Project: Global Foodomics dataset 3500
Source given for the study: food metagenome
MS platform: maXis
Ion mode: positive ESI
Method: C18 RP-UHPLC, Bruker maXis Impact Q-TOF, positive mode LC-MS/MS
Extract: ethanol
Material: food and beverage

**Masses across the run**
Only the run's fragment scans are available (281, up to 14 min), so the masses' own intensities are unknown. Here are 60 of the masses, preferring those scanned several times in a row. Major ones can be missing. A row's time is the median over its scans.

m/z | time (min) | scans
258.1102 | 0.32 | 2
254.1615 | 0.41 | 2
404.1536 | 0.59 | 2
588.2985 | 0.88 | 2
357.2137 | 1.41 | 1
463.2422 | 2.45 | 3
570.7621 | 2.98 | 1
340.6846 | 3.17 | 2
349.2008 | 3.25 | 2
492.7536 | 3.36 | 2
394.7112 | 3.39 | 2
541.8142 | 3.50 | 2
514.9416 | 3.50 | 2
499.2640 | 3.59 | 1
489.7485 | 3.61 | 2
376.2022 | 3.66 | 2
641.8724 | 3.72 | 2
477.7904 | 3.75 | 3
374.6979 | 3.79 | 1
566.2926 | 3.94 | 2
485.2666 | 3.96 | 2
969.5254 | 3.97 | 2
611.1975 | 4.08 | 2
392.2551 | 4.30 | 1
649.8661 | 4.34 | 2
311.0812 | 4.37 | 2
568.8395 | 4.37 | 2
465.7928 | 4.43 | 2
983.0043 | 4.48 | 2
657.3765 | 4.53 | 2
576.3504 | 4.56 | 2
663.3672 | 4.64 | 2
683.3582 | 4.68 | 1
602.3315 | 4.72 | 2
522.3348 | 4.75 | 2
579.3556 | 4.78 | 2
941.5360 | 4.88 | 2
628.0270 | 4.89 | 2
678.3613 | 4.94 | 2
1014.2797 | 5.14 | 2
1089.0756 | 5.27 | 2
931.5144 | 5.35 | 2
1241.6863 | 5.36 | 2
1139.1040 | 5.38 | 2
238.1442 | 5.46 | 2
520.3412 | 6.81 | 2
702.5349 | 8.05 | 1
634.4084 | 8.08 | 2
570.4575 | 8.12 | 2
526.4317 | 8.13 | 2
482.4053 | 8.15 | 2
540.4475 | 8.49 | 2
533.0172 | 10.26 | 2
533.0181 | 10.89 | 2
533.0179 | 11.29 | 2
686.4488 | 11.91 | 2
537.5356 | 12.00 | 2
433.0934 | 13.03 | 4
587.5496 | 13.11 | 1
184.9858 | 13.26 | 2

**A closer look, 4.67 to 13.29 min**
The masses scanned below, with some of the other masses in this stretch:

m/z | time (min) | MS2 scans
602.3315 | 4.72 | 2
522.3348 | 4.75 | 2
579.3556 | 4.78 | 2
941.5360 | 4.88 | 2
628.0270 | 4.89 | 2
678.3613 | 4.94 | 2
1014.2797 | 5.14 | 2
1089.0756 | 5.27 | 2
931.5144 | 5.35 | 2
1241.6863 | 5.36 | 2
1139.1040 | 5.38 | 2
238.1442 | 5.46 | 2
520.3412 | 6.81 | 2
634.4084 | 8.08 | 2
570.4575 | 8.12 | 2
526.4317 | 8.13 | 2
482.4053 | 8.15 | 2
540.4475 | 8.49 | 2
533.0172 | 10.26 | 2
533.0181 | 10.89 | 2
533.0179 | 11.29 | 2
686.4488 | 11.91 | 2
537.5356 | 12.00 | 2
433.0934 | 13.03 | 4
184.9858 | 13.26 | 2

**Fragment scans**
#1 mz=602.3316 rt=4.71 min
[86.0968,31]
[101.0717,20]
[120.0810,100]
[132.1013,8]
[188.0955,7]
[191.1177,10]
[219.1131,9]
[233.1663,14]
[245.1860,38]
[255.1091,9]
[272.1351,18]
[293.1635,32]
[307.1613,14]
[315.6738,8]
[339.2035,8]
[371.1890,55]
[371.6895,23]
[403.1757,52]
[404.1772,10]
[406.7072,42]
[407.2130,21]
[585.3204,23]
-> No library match. No confident formula. Fragments with one fitting formula: 120.0810 C8H10N+, 86.0968 C5H12N+.

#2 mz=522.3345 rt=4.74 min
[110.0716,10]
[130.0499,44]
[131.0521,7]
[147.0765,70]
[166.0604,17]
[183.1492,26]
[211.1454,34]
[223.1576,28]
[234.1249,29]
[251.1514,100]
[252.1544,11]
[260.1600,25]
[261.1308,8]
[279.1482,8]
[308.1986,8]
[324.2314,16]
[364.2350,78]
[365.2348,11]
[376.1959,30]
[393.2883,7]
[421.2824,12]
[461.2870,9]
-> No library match. No confident formula. Fragments with one fitting formula: 147.0765 C5H11N2O3+, 130.0499 C5H8NO3+, 110.0716 C5H8N3+.

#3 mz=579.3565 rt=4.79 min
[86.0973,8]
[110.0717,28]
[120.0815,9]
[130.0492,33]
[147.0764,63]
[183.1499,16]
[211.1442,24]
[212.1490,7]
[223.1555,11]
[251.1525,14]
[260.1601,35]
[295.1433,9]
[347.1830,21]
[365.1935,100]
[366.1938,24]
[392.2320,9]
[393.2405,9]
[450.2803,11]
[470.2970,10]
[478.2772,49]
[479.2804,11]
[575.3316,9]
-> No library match. No confident formula. Fragments with one fitting formula: 147.0764 C5H11N2O3+, 110.0717 C5H8N3+.

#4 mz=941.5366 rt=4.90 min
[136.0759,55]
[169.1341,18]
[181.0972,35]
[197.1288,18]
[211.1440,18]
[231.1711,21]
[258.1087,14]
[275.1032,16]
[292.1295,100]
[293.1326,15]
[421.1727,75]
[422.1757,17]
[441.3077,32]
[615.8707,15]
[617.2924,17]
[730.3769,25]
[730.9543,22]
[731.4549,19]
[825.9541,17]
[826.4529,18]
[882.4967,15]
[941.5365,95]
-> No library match. No confident formula. Fragments with one fitting formula: 169.1341 C9H17N2O+, 136.0759 C8H10NO+.

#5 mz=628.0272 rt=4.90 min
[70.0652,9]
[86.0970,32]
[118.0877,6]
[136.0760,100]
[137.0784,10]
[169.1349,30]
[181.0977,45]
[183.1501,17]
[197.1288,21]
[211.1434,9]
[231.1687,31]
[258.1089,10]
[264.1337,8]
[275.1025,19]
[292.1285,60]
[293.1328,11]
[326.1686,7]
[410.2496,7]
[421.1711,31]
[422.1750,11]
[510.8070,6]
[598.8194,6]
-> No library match. No confident formula. Fragments with one fitting formula: 136.0760 C8H10NO+, 86.0970 C5H12N+, 70.0652 C4H8N+.

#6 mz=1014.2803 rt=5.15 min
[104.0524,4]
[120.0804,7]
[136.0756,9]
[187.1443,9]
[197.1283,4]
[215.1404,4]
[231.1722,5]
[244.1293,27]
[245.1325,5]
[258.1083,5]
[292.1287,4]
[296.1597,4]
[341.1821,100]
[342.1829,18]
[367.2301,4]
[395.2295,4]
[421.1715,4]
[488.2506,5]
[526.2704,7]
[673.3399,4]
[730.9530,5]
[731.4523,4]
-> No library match. No confident formula. Fragments with one fitting formula: 136.0756 C8H10NO+, 120.0804 C8H10N+.

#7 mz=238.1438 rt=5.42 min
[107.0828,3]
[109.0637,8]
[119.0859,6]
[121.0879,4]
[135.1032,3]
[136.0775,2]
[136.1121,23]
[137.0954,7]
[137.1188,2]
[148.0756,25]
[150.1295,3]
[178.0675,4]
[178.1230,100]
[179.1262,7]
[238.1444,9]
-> Ion C13H20NO3+, likely [M+H]+ of C13H19NO3; structure open. Confidence 0.85.
Peak formulas, by exact mass:
  238.1444: C13H20NO3+ (precursor)
  178.1230: C11H16NO+
  148.0756: C9H10NO+
  137.0954: C9H13O+
  136.1121: C9H14N+
  119.0859: C9H11+

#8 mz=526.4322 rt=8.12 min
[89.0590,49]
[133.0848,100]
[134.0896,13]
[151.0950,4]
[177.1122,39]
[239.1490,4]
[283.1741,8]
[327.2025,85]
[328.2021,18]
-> Ion C27H60NO8+, likely [M+NH4]+ of C27H56O8; structure open. Confidence 0.97. Class: Organooxygen compounds.
Structure candidates for C27H56O8 [M+NH4]+, most likely first:
  CCCCCCCCCCCCCOCCOCCOCCOCCOCCOCCOCCO: 0.19
  CCCCCCCCCCCC(C)OCCOCCOCCOCCOCCOCCOCCO (in silico): 0.10
  none of these: 0.71
Peak formulas, by exact mass:
  327.2025: C14H31O8+
  239.1490: C10H23O6+

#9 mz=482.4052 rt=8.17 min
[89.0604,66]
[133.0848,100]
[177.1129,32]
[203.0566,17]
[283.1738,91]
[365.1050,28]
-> Ion formula C25H56NO7+; adduct and structure open. A better scan would help confirm this.

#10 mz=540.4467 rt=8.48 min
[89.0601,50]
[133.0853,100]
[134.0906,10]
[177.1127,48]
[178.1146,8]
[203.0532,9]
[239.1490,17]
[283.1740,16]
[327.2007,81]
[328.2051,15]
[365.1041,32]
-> [M+NH4]+ of C28H58O8; a weak lead is CCCCCCCCCCCCCCOCCOCCOCCOCCOCCOCCOCCO or something close to it. Confidence 0.57.
Peak formulas, by exact mass:
  327.2007: C14H31O8+
  239.1490: C10H23O6+

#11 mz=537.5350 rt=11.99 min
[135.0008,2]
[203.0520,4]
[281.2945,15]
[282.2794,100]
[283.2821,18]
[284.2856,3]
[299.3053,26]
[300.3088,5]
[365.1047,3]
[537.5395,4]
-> [M+H]+ of C34H68N2O2; a weak lead is N-[2-(hexadecanoylamino)ethyl]hexadecanamide, CCCCCCCCCCCCCCCC(=O)NCCNC(=O)CCCCCCCCCCCCCCC or something close to it. Confidence 0.68.
Peak formulas, by exact mass:
  537.5395: C34H69N2O2+ (precursor)
  299.3053: C18H39N2O+
  282.2794: C18H36NO+
  281.2945: C18H37N2+

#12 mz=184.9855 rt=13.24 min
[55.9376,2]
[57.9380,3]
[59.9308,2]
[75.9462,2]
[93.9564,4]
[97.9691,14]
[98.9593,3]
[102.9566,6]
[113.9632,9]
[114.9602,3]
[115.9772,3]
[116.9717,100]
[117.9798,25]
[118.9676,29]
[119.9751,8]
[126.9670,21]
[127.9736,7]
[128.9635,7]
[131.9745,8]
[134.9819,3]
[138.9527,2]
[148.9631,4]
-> Reads as inorganic or metal-containing ion. Confidence 0.80.

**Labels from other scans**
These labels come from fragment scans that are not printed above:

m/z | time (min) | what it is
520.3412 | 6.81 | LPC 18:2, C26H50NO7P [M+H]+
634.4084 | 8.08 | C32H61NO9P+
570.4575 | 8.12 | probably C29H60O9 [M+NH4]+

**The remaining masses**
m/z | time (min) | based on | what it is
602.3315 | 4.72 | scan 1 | unlabelled
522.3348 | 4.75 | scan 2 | unlabelled
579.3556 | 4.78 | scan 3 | unlabelled
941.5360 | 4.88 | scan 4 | unlabelled
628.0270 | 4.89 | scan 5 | unlabelled
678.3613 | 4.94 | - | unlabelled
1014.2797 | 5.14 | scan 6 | unlabelled
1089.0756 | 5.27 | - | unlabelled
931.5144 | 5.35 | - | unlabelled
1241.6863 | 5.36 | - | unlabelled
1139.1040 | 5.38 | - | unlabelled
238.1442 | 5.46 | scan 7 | probably C13H19NO3 [M+H]+
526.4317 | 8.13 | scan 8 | probably C27H56O8 [M+NH4]+
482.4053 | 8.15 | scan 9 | probably C25H56NO7+
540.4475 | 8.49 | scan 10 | tentatively CCCCCCCCCCCCCCOCCOCCOCCOCCOCCOCCOCCO or an isomer, C28H58O8 [M+NH4]+, usually a lab contaminant
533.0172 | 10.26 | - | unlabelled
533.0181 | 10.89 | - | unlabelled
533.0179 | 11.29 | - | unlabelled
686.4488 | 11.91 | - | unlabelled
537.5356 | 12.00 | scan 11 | tentatively N-[2-(hexadecanoylamino)ethyl]hexadecanamide or an isomer, C34H68N2O2 [M+H]+, usually a lab contaminant
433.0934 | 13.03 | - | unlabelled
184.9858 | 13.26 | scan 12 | probably an inorganic or metal-containing ion